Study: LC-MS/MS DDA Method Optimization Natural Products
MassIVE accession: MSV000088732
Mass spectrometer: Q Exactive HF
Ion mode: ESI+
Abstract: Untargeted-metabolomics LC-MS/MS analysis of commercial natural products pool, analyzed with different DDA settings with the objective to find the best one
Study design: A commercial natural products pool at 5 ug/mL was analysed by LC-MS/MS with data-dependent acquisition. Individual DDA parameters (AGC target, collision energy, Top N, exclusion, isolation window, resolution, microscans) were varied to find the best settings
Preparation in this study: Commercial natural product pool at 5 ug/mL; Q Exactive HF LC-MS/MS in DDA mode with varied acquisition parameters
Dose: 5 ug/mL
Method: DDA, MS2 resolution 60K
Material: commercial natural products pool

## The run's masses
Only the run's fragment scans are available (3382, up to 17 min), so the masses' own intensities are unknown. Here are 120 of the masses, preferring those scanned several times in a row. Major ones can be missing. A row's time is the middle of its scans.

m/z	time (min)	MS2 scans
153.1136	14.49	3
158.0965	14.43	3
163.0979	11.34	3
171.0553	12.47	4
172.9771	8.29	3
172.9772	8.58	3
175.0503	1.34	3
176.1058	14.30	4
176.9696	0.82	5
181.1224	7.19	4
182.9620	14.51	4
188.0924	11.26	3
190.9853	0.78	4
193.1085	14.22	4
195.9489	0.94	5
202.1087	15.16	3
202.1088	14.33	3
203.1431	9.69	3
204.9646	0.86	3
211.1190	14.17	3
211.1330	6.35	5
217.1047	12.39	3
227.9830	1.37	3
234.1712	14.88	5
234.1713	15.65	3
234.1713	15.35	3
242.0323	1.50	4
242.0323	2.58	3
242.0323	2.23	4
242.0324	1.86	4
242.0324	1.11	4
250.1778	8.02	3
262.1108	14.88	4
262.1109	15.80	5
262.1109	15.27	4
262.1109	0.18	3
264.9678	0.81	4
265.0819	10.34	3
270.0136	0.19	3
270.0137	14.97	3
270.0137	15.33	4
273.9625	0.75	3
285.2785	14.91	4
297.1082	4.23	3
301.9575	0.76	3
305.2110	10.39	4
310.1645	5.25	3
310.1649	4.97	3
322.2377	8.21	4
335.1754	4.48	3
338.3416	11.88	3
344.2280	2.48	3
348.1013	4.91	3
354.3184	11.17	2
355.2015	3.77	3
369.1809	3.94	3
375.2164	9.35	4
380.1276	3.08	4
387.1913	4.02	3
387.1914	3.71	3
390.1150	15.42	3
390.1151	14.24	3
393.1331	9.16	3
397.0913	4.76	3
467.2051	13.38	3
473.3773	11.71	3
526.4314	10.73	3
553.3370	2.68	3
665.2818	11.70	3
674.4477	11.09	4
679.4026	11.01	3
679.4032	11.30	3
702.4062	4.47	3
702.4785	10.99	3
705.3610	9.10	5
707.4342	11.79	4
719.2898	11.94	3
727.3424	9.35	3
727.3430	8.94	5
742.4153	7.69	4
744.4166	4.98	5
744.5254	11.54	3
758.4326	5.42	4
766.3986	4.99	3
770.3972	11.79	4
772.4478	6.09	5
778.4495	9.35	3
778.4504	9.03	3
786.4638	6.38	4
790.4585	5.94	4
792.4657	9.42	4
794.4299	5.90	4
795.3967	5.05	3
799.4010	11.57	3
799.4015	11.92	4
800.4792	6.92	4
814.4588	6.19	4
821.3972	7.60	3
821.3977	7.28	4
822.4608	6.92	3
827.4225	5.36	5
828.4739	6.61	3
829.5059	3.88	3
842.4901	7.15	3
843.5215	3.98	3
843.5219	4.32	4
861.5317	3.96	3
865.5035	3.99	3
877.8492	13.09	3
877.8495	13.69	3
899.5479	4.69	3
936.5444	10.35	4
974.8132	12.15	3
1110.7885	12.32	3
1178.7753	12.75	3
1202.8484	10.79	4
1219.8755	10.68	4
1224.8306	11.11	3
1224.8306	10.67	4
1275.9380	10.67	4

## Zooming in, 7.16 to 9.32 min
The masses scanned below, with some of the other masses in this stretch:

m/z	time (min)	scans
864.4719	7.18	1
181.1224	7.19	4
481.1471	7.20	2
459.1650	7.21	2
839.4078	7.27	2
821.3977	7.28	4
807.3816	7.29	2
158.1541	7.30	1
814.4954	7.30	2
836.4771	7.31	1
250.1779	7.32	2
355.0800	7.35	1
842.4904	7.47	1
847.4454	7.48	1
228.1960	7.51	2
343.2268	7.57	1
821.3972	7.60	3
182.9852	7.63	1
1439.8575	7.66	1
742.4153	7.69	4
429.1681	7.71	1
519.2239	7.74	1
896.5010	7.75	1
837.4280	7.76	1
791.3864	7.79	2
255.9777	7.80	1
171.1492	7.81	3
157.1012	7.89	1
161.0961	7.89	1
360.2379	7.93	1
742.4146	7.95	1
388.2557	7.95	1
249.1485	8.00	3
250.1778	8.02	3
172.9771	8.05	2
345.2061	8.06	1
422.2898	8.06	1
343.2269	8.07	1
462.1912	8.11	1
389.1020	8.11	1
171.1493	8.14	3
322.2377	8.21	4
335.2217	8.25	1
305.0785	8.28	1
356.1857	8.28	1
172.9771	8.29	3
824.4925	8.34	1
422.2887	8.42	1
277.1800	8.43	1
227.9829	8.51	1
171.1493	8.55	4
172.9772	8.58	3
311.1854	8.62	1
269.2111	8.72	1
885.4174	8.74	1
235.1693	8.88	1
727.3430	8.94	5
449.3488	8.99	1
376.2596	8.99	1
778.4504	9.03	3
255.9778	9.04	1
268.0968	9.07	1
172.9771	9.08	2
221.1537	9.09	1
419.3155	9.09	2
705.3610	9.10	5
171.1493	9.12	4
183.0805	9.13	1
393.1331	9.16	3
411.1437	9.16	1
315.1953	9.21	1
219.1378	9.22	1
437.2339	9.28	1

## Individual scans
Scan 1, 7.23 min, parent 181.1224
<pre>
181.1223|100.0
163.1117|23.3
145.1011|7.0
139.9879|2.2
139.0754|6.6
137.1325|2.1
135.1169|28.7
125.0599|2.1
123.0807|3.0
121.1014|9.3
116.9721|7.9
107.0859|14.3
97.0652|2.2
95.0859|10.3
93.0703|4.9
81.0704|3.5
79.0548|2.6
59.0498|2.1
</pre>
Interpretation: [M+H]+ of Dihydroactinidiolide (C11H16O2); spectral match. CC1(C)CCCC2(C)OC(=O)C=C12.
Peak assignments:
181.1223: precursor
163.1117: C11H15O+ (H2O lost)
145.1011: C11H13+ (2 H2O lost)
139.0754: C8H11O2+ (C3H6 lost)
137.1325: C10H17+ (CO2 lost)
135.1169: C10H15+ (CH2O2 lost)
125.0599: C7H9O2+ (C4H8 lost)
123.0807: C8H11O+ (C3H6O lost)
121.1014: C9H13+ (C2H4O2 lost)
107.0859: C8H11+ (C3H6O2 lost)
97.0652: C6H9O+ (C5H8O lost)
95.0859: C7H11+ (C4H6O2 lost)
93.0703: C7H9+ (C4H8O2 lost)
81.0704: C6H9+
79.0548: C6H7+
59.0498: C3H7O+

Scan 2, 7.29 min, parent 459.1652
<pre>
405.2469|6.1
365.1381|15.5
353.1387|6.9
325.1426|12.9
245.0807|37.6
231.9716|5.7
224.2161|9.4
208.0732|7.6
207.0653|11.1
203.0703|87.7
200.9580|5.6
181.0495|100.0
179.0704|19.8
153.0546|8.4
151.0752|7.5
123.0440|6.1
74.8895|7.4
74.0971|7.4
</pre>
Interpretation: Tentative composition C24H27O9+.
Peak assignments:
365.1381: C22H21O5+ (C2H6O4 lost)
353.1387: C21H21O5+
245.0807: C14H13O4+
207.0653: C11H11O4+
203.0703: C12H11O3+
181.0495: C9H9O4+
179.0704: C10H11O3+
153.0546: C8H9O3+
151.0752: C9H11O2+
123.0440: C7H7O2+

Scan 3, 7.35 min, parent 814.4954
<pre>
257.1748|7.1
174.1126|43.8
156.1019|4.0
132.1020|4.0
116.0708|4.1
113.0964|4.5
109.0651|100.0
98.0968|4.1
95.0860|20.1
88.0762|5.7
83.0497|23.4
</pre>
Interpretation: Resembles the [M+H]+ spectrum of Turimycin H-5 (COC1C(O)CC(=O)OC(C)CC=CC=CC(O)C(C)CC(CC=O)C1OC1OC(C)C(OC2CC(C)(O)C(OC(=O)CC(C)C)C(C)O2)C(N(C)C)C1O, m/z 786.4634); the precursor differs by +C2H4. Ion C42H72NO14+, neutral C42H71NO14. Treat the relationship as a lead only.
Peak assignments:
257.1748: C14H25O4+
174.1126: C8H16NO3+
156.1019: C8H14NO2+
132.1020: C6H14NO2+
116.0708: C5H10NO2+
113.0964: C7H13O+
109.0651: C7H9O+
98.0968: C6H12N+
88.0762: C4H10NO+
83.0497: C5H7O+

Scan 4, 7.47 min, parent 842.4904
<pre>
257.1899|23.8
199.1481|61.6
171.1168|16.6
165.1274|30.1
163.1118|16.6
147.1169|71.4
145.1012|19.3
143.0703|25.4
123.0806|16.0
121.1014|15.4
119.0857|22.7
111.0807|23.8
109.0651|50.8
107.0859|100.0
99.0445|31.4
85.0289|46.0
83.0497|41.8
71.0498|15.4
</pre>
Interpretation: Ion C43H72NO15+, likely [M+NH4]+ of C43H68O15; structure open.
Peak assignments:
257.1899: C18H25O+
199.1481: C15H19+
171.1168: C13H15+
165.1274: C11H17O+
163.1118: C11H15O+
147.1169: C11H15+
145.1012: C11H13+
143.0703: C7H11O3+
123.0806: C8H11O+
121.1014: C9H13+
119.0857: C9H11+
111.0807: C7H11O+
109.0651: C7H9O+
107.0859: C8H11+
99.0445: C5H7O2+
85.0289: C4H5O2+
83.0497: C5H7O+
71.0498: C4H7O+
Possible structures for C43H68O15 [M+NH4]+ (probability):
CCC1C=C(C)C(O)CC=CC=C(COC2OC(C)C(O)C(O)C2OC)C(=O)OC(C(C)O)CC=C(C)C=C(C)C1OC1OC(C)(C)C(OC(=O)C(C)C)C(O)C1O (0.14)
something else (0.86)

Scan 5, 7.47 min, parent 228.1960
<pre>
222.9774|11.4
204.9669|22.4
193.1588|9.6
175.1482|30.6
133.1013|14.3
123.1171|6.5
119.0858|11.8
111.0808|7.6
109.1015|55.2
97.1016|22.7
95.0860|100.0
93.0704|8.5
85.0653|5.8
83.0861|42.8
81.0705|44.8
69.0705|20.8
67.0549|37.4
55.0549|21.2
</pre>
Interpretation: The ion is C13H26NO2+. Likely class: Fatty Acyls.
Peak assignments:
193.1588: C13H21O+ (H2O + NH3 lost)
175.1482: C13H19+ (2 H2O + NH3 lost)
133.1013: C10H13+
123.1171: C9H15+
119.0858: C9H11+
111.0808: C7H11O+
109.1015: C8H13+
97.1016: C7H13+
95.0860: C7H11+
93.0704: C7H9+
85.0653: C5H9O+
83.0861: C6H11+
81.0705: C6H9+
69.0705: C5H9+
67.0549: C5H7+
55.0549: C4H7+

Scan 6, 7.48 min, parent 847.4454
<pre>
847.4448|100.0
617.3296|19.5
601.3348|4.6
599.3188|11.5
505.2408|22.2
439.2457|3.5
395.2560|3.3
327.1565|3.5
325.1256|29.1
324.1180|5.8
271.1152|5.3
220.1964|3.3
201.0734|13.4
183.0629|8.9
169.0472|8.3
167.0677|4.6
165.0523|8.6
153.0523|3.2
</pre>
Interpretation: Comes out with scan 4, and the two masses fit one molecule, C43H68O15, as [M+NH4]+ there and [M+Na]+ here. [M+Na]+ of C43H68O15; a weak lead is CCC1C=C(C)C(O)CC=CC=C(COC2OC(C)C(O)C(O)C2OC)C(=O)OC(C(C)O)CC=C(C)C=C(C)C1OC1OC(C)(C)C(OC(=O)C(C)C)C(O)C1O or something close to it. Likely class: Organooxygen compounds.
Peak assignments:
847.4448: precursor
617.3296: C32H50NaO10+
601.3348: C32H50NaO9+
599.3188: C32H48NaO9+
505.2408: C25H38NaO9+
439.2457: C25H36NaO5+
395.2560: C24H36NaO3+
327.1565: C18H24NaO4+
325.1256: C14H22NaO7+
324.1180: C14H21NaO7+•
271.1152: C11H20NaO6+
201.0734: C7H14NaO5+
183.0629: C7H12NaO4+
169.0472: C6H10NaO4+
167.0677: C7H12NaO3+
165.0523: C7H10NaO3+
153.0523: C6H10NaO3+

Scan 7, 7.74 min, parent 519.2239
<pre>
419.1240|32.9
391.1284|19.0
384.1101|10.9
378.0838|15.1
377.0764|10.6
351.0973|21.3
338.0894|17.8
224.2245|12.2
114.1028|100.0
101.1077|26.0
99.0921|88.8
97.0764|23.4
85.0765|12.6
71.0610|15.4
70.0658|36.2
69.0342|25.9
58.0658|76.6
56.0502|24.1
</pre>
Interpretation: [M+H]+ of C28H30N4O6; a weak lead is Lurtotecan, CCC1(O)C(=O)OCc2c1cc1n(c2=O)Cc2c-1nc1cc3c(cc1c2CN1CCN(C)CC1)OCCO3 or something close to it.
Peak assignments:
419.1240: C23H19N2O6+
391.1284: C22H19N2O5+
384.1101: C23H16N2O4+•
377.0764: C20H13N2O6+
351.0973: C19H15N2O5+
338.0894: C18H14N2O5+•
114.1028: C5H12N3+
101.1077: C5H13N2+
99.0921: C5H11N2+
97.0764: C5H9N2+
85.0765: C4H9N2+
71.0610: C3H7N2+
70.0658: C4H8N+
69.0342: C4H5O+
58.0658: C3H8N+
56.0502: C3H6N+

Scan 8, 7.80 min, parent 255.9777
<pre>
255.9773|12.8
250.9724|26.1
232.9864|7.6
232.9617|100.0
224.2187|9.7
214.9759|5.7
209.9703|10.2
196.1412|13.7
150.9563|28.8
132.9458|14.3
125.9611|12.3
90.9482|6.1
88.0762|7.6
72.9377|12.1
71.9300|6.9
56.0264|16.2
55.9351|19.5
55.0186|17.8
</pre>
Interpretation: Reads as inorganic or metal-containing ion.

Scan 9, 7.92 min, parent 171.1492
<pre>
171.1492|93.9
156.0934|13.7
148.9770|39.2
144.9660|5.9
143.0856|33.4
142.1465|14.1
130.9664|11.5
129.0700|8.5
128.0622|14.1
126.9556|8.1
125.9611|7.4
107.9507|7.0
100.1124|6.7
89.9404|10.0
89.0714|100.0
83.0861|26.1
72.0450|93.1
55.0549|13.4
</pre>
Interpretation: Ion C9H19N2O+, likely [M+H]+ of C9H18N2O; structure open.
Peak assignments:
171.1492: precursor
100.1124: C6H14N+ (C3H5NO lost)
89.0714: C3H9N2O+ (C6H10 lost)
83.0861: C6H11+ (C3H8N2O lost)
72.0450: C3H6NO+ (C6H13N lost)
55.0549: C4H7+
Possible structures for C9H18N2O [M+H]+ (probability):
3-Cyclohexyl-1,1-dimethylurea, CN(C)C(=O)NC1CCCCC1 (0.43)
something else (0.57)

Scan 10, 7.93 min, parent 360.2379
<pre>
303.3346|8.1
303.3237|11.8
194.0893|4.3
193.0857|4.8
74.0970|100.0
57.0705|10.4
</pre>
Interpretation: The ion is C18H34NO6+. A better scan would help confirm this.
Peak assignments:
193.0857: C11H13O3+
74.0970: C4H12N+
57.0705: C4H9+

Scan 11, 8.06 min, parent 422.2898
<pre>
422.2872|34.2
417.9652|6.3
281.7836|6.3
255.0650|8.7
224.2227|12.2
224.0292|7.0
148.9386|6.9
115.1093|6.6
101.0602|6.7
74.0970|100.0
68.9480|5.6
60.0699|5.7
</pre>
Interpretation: Tentative composition C24H40NO5+.
Peak assignments:
422.2872: precursor
101.0602: C5H9O2+
74.0970: C4H12N+

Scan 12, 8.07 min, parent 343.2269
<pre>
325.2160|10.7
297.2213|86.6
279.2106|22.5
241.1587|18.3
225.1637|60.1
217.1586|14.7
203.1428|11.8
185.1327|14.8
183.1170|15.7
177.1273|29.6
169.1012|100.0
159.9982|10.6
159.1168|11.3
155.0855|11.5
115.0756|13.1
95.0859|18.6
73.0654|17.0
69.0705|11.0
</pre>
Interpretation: The ion is C22H31O3+.
Peak assignments:
325.2160: C22H29O2+ (H2O lost)
297.2213: C21H29O+ (CH2O2 lost)
279.2106: C21H27+ (CH2O2 + H2O lost)
241.1587: C17H21O+
225.1637: C17H21+
217.1586: C15H21O+
203.1428: C14H19O+
185.1327: C14H17+
183.1170: C14H15+
177.1273: C12H17O+
169.1012: C13H13+
159.1168: C12H15+
155.0855: C12H11+
115.0756: C6H11O2+
95.0859: C7H11+
73.0654: C4H9O+
69.0705: C5H9+

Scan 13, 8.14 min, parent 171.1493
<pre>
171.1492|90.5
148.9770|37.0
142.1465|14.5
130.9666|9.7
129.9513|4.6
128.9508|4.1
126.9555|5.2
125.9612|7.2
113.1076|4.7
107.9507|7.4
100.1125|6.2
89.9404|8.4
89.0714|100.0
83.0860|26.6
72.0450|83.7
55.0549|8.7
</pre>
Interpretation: Ion C9H19N2O+, likely [M+H]+ of C9H18N2O; structure open.
Peak assignments:
171.1492: precursor
113.1076: C6H13N2+ (C3H6O lost)
100.1125: C6H14N+ (C3H5NO lost)
89.0714: C3H9N2O+ (C6H10 lost)
83.0860: C6H11+ (C3H8N2O lost)
72.0450: C3H6NO+ (C6H13N lost)
55.0549: C4H7+
Possible structures for C9H18N2O [M+H]+ (probability):
3-Cyclohexyl-1,1-dimethylurea, CN(C)C(=O)NC1CCCCC1 (0.36)
something else (0.64)

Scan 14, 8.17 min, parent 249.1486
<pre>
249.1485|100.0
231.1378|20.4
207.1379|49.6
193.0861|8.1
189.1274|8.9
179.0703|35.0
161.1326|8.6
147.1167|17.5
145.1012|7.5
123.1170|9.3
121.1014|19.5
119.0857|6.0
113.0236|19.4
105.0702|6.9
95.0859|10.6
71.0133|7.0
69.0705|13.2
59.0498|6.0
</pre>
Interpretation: The ion is C15H21O3+.
Peak assignments:
249.1485: precursor
231.1378: C15H19O2+ (H2O lost)
207.1379: C13H19O2+ (C2H2O lost)
193.0861: C11H13O3+ (C4H8 lost)
189.1274: C13H17O+ (C2H4O2 lost)
179.0703: C10H11O3+ (C5H10 lost)
161.1326: C12H17+ (C3H4O3 lost)
147.1167: C11H15+
145.1012: C11H13+
123.1170: C9H15+
121.1014: C9H13+
119.0857: C9H11+
113.0236: C5H5O3+
105.0702: C8H9+
95.0859: C7H11+
71.0133: C3H3O2+
69.0705: C5H9+
59.0498: C3H7O+

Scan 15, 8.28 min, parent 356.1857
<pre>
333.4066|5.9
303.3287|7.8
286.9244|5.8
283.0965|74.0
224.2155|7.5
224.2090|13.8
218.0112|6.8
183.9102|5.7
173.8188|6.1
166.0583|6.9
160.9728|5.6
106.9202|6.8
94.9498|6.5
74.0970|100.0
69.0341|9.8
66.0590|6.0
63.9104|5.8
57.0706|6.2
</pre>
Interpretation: The ion is C21H26NO4+. A better scan would help confirm this.
Peak assignments:
283.0965: C17H15O4+ (C4H11N lost)
74.0970: C4H12N+
69.0341: C4H5O+
57.0706: C4H9+

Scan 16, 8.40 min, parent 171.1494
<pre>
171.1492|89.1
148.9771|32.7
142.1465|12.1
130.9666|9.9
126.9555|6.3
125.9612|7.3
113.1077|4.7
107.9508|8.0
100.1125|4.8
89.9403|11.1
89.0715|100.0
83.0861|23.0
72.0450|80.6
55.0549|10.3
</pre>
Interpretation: Ion C9H19N2O+, likely [M+H]+ of C9H18N2O; structure open.
Peak assignments:
171.1492: precursor
113.1077: C6H13N2+ (C3H6O lost)
100.1125: C6H14N+ (C3H5NO lost)
89.0715: C3H9N2O+ (C6H10 lost)
83.0861: C6H11+ (C3H8N2O lost)
72.0450: C3H6NO+ (C6H13N lost)
55.0549: C4H7+
Possible structures for C9H18N2O [M+H]+ (probability):
3-Cyclohexyl-1,1-dimethylurea, CN(C)C(=O)NC1CCCCC1 (0.28)
something else (0.72)

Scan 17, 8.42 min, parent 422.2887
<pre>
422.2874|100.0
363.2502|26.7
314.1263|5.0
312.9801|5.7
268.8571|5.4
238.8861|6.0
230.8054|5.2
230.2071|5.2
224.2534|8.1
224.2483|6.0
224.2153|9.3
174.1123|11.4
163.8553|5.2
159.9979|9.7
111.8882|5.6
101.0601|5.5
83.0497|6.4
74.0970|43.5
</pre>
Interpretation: Fragments with one fitting formula: 174.1123 C8H16NO3+, 101.0601 C5H9O2+, 83.0497 C5H7O+. No formula scored well. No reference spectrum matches.

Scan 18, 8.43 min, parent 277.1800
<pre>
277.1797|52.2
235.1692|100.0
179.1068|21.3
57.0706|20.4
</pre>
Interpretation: [M+H]+ of C17H24O3; a weak lead is (2,6-ditert-butyl-4-formylphenyl) acetate, CC(=O)Oc1c(C(C)(C)C)cc(C=O)cc1C(C)(C)C or something close to it.
Peak assignments:
277.1797: precursor
235.1692: C15H23O2+ (C2H2O lost)
179.1068: C11H15O2+ (C6H10O lost)
57.0706: C4H9+
Possible structures for C17H24O3 [M+H]+ (probability):
(2,6-ditert-butyl-4-formylphenyl) acetate, CC(=O)Oc1c(C(C)(C)C)cc(C=O)cc1C(C)(C)C (0.21)
(2,4-ditert-butyl-6-formylphenyl) acetate, CC(=O)Oc1c(C=O)cc(C(C)(C)C)cc1C(C)(C)C (0.05)
(3,6-ditert-butyl-2-formylphenyl) acetate, CC(=O)Oc1c(C(C)(C)C)ccc(C(C)(C)C)c1C=O (0.03)
CC(=O)OC=C1C=C(C(C)(C)C)C(=O)C(C(C)(C)C)=C1 (0.03)
something else (0.68)

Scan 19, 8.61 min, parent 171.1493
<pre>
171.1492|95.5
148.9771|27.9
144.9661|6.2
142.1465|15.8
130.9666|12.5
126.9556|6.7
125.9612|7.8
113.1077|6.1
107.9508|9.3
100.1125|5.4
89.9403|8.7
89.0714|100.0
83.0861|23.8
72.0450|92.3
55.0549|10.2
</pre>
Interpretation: Ion C9H19N2O+, likely [M+H]+ of C9H18N2O; structure open.
Peak assignments:
171.1492: precursor
113.1077: C6H13N2+ (C3H6O lost)
100.1125: C6H14N+ (C3H5NO lost)
89.0714: C3H9N2O+ (C6H10 lost)
83.0861: C6H11+ (C3H8N2O lost)
72.0450: C3H6NO+ (C6H13N lost)
55.0549: C4H7+
Possible structures for C9H18N2O [M+H]+ (probability):
3-Cyclohexyl-1,1-dimethylurea, CN(C)C(=O)NC1CCCCC1 (0.37)
something else (0.63)

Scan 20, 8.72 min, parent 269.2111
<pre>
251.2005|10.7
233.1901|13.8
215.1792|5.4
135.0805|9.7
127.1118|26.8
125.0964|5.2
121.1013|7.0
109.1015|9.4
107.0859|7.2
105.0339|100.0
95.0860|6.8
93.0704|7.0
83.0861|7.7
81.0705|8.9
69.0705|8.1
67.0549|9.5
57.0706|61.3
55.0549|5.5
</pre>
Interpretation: The ion is C16H29O3+.
Peak assignments:
251.2005: C16H27O2+ (H2O lost)
233.1901: C16H25O+ (2 H2O lost)
215.1792: C16H23+ (3 H2O lost)
135.0805: C9H11O+
127.1118: C8H15O+
125.0964: C8H13O+
121.1013: C9H13+
109.1015: C8H13+
107.0859: C8H11+
105.0339: C7H5O+
95.0860: C7H11+
93.0704: C7H9+
83.0861: C6H11+
81.0705: C6H9+
69.0705: C5H9+
67.0549: C5H7+
57.0706: C4H9+
55.0549: C4H7+

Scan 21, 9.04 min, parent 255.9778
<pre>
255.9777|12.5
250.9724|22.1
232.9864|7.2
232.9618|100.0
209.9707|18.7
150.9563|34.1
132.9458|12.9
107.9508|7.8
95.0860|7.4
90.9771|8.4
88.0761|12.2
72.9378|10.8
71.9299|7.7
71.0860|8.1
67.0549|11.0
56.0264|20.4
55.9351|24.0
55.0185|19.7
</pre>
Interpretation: Reads as inorganic or metal-containing ion.

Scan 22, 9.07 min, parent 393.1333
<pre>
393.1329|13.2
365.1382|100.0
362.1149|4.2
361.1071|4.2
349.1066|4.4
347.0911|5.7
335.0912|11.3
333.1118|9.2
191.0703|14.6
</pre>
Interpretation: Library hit: Tephrosin; C23H22O7; [M+H-H2O]+; C1Oc2cc(OC)c(OC)cc2C2(O)C(=O)c3ccc4c(c3OC12)C=CC(C)(C)O4. Could also be [IIN-based: Match] (C=C(C)C1Cc2c(ccc3c2OC2COc4cc(OC)c(OC)cc4C2(O)C3=O)O1).
Peak assignments:
393.1329: precursor
365.1382: C22H21O5+ (CO lost)
361.1071: C22H17O5+ (CH4O lost)
349.1066: C21H17O5+ (C2H4O lost)
347.0911: C21H15O5+ (C2H6O lost)
335.0912: C20H15O5+ (C3H6O lost)
333.1118: C21H17O4+ (C2H4O2 lost)
191.0703: C11H11O3+

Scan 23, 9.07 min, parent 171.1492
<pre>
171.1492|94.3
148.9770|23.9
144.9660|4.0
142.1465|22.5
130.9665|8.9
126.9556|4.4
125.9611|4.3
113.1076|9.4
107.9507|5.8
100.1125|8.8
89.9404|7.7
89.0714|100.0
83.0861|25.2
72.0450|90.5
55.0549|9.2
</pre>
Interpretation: Ion C9H19N2O+, likely [M+H]+ of C9H18N2O; structure open.
Peak assignments:
171.1492: precursor
113.1076: C6H13N2+ (C3H6O lost)
100.1125: C6H14N+ (C3H5NO lost)
89.0714: C3H9N2O+ (C6H10 lost)
83.0861: C6H11+ (C3H8N2O lost)
72.0450: C3H6NO+ (C6H13N lost)
55.0549: C4H7+
Possible structures for C9H18N2O [M+H]+ (probability):
3-Cyclohexyl-1,1-dimethylurea, CN(C)C(=O)NC1CCCCC1 (0.37)
something else (0.63)

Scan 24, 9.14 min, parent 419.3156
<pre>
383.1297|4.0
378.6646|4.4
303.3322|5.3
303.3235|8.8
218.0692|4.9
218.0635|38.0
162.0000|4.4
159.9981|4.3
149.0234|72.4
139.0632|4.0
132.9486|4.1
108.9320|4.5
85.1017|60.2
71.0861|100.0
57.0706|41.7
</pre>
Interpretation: Ion C26H43O4+, likely [M+H]+ of C26H42O4; structure open. Likely class: Benzene and substituted derivatives.
Peak assignments:
149.0234: C8H5O3+
85.1017: C6H13+
71.0861: C5H11+
57.0706: C4H9+

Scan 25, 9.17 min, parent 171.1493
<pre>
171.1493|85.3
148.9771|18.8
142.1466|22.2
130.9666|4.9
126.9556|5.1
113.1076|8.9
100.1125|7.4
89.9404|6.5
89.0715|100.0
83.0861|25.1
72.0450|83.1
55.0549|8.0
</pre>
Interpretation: Ion C9H19N2O+, likely [M+H]+ of C9H18N2O; structure open.
Peak assignments:
171.1493: precursor
113.1076: C6H13N2+ (C3H6O lost)
100.1125: C6H14N+ (C3H5NO lost)
89.0715: C3H9N2O+ (C6H10 lost)
83.0861: C6H11+ (C3H8N2O lost)
72.0450: C3H6NO+ (C6H13N lost)
55.0549: C4H7+
Possible structures for C9H18N2O [M+H]+ (probability):
3-Cyclohexyl-1,1-dimethylurea, CN(C)C(=O)NC1CCCCC1 (0.37)
something else (0.63)

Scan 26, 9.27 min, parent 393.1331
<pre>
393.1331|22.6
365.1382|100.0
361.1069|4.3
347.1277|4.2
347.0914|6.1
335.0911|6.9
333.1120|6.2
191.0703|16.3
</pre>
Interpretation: [M+H-H2O]+, C23H22O7, COc1cc2c(cc1OC)C1(O)C(=O)c3ccc4c(c3OC1CO2)C=CC(C)(C)O4, Tephrosin [level 2] Alternative with the same formula: Sarcolobine (COc1cc2c(cc1OC)C1(O)C(=O)c3ccc4c(c3OC1CO2)C1C(O4)C1(C)C). Compound class: Phenylpropanoids and polyketides > Isoflavonoids.
Peak assignments:
393.1331: precursor
365.1382: C22H21O5+ (CO lost)
361.1069: C22H17O5+ (CH4O lost)
347.1277: C22H19O4+ (CH2O2 lost)
347.0914: C21H15O5+ (C2H6O lost)
335.0911: C20H15O5+ (C3H6O lost)
333.1120: C21H17O4+ (C2H4O2 lost)
191.0703: C11H11O3+

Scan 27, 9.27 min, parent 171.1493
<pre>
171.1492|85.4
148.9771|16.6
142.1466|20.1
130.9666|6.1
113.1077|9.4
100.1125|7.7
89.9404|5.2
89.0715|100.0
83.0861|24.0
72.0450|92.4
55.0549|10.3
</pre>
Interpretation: Ion C9H19N2O+, likely [M+H]+ of C9H18N2O; structure open.
Peak assignments:
171.1492: precursor
113.1077: C6H13N2+ (C3H6O lost)
100.1125: C6H14N+ (C3H5NO lost)
89.0715: C3H9N2O+ (C6H10 lost)
83.0861: C6H11+ (C3H8N2O lost)
72.0450: C3H6NO+ (C6H13N lost)
55.0549: C4H7+
Possible structures for C9H18N2O [M+H]+ (probability):
3-Cyclohexyl-1,1-dimethylurea, CN(C)C(=O)NC1CCCCC1 (0.37)
something else (0.63)

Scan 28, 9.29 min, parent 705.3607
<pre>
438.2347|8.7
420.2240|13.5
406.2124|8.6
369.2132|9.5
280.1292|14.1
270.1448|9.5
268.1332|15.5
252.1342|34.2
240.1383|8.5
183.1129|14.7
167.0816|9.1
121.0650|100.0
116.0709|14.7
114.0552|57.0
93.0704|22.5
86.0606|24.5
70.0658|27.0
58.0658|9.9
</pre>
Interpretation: [M+H]+ of C37H48N6O8; a weak lead is Antibiotic A-54556B, CC=CC=CC=CC(=O)NC(Cc1ccccc1)C(=O)NC1COC(=O)C2CCCN2C(=O)C(C)NC(=O)C(C)N(C)C(=O)C2CCCN2C1=O or something close to it. Likely class: Peptidomimetics.
Peak assignments:
438.2347: C20H32N5O6+
420.2240: C20H30N5O5+
406.2124: C24H28N3O3+
369.2132: C17H29N4O5+
280.1292: C13H18N3O4+
270.1448: C12H20N3O4+
268.1332: C17H18NO2+
252.1342: C12H18N3O3+
240.1383: C16H18NO+
183.1129: C9H15N2O2+
167.0816: C8H11N2O2+
121.0650: C8H9O+
116.0709: C5H10NO2+
114.0552: C5H8NO2+
93.0704: C7H9+
86.0606: C4H8NO+
70.0658: C4H8N+
58.0658: C3H8N+

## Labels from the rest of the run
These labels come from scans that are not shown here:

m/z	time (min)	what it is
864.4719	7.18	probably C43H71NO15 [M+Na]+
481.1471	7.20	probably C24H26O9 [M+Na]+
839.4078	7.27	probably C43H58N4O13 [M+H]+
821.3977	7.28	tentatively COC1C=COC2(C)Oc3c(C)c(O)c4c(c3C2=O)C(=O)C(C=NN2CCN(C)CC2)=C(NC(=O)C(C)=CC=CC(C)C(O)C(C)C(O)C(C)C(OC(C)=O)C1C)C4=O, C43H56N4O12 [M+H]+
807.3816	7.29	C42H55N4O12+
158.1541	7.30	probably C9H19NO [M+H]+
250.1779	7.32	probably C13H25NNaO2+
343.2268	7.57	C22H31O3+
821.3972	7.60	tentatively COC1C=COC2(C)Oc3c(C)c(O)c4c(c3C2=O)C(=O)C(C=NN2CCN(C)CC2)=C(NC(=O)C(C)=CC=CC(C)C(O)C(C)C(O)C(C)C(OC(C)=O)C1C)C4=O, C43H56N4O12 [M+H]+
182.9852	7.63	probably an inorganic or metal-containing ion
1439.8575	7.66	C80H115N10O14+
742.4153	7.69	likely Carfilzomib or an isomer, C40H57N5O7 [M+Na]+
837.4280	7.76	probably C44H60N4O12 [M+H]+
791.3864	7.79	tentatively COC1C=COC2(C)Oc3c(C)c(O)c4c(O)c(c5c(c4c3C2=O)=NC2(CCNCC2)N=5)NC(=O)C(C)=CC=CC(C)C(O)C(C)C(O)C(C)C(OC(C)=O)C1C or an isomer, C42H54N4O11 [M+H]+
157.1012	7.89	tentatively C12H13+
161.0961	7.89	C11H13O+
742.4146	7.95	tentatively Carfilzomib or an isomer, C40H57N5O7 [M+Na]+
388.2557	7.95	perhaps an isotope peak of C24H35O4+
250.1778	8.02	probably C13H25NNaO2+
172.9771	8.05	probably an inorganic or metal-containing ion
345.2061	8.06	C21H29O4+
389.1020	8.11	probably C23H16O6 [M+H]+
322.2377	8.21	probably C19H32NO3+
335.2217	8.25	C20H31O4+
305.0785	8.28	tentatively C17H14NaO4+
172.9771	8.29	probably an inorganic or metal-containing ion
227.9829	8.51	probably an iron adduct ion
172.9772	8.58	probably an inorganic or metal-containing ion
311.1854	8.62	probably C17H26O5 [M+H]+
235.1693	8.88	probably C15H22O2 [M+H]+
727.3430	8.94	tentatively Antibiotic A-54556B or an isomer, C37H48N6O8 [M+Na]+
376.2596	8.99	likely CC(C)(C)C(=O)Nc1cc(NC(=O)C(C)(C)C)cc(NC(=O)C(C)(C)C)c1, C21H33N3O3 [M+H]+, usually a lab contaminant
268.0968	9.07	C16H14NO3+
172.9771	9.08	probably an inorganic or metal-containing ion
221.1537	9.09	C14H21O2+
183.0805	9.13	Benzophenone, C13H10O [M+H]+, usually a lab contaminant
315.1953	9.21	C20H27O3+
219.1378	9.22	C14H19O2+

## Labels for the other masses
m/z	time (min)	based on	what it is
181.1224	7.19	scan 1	putatively Dihydroactinidiolide, C11H16O2 [M+H]+
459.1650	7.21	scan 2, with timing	probably [M+H]+ of the molecule that gives 481.1471 (C24H26O9)
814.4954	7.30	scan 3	probably C42H71NO14 [M+H]+
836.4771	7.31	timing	probably [M+Na]+ of the molecule that gives 814.4954 (C42H71NO14)
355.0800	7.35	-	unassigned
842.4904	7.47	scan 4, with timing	probably [M+NH4]+ of the molecule that gives 847.4454 (C43H68O15)
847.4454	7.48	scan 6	tentatively CCC1C=C(C)C(O)CC=CC=C(COC2OC(C)C(O)C(O)C2OC)C(=O)OC(C(C)O)CC=C(C)C=C(C)C1OC1OC(C)(C)C(OC(=O)C(C)C)C(O)C1O or an isomer, C43H68O15 [M+Na]+
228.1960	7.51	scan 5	C13H26NO2+
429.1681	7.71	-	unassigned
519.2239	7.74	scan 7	tentatively Lurtotecan or an isomer, C28H30N4O6 [M+H]+
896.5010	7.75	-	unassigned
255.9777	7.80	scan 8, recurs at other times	probably an inorganic or metal-containing ion (perhaps background, or a peak's tail)
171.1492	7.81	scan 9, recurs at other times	probably C9H18N2O [M+H]+ (perhaps background, or a peak's tail)
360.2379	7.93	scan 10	probably C18H34NO6+
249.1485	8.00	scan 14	C15H21O3+
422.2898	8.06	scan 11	tentatively C24H40NO5+
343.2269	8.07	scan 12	C22H31O3+
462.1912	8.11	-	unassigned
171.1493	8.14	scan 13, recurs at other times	probably C9H18N2O [M+H]+ (perhaps background, or a peak's tail)
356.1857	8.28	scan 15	probably C21H26NO4+
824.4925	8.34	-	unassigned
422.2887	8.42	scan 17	unassigned
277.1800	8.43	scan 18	tentatively (2,6-ditert-butyl-4-formylphenyl) acetate or an isomer, C17H24O3 [M+H]+, usually a lab contaminant
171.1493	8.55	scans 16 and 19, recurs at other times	probably C9H18N2O [M+H]+ (perhaps background, or a peak's tail)
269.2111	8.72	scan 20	C16H29O3+
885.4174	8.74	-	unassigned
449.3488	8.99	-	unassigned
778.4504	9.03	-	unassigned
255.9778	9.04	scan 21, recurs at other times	probably an inorganic or metal-containing ion (perhaps background, or a peak's tail)
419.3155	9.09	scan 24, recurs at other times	probably C26H42O4 [M+H]+ (perhaps background, or a peak's tail)
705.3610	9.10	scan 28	tentatively Antibiotic A-54556B or an isomer, C37H48N6O8 [M+H]+
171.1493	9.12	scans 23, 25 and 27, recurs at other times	probably C9H18N2O [M+H]+ (perhaps background, or a peak's tail)
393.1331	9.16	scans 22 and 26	putatively Tephrosin or an isomer, C23H22O7 [M+H-H2O]+
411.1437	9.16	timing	probably [M+H]+ of the molecule that gives 393.1331 (putatively Tephrosin or an isomer)
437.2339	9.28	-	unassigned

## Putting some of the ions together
- At 7.20 min, 2 masses probably come from one molecule, C24H26O9: 481.1471 [M+Na]+ and 459.1650 [M+H]+.
- At 7.30 min, 2 masses probably come from one molecule, C42H71NO14: 814.4954 [M+H]+ and 836.4771 [M+Na]+.
- At 7.48 min, 2 masses probably come from one molecule, tentatively CCC1C=C(C)C(O)CC=CC=C(COC2OC(C)C(O)C(O)C2OC)C(=O)OC(C(C)O)CC=C(C)C=C(C)C1OC1OC(C)(C)C(OC(=O)C(C)C)C(O)C1O or an isomer (C43H68O15): 847.4454 [M+Na]+ and 842.4904 [M+NH4]+.
- At 9.16 min, 2 masses probably come from one molecule, putatively Tephrosin or an isomer (C23H22O7): 393.1331 [M+H-H2O]+ and 411.1437 [M+H]+.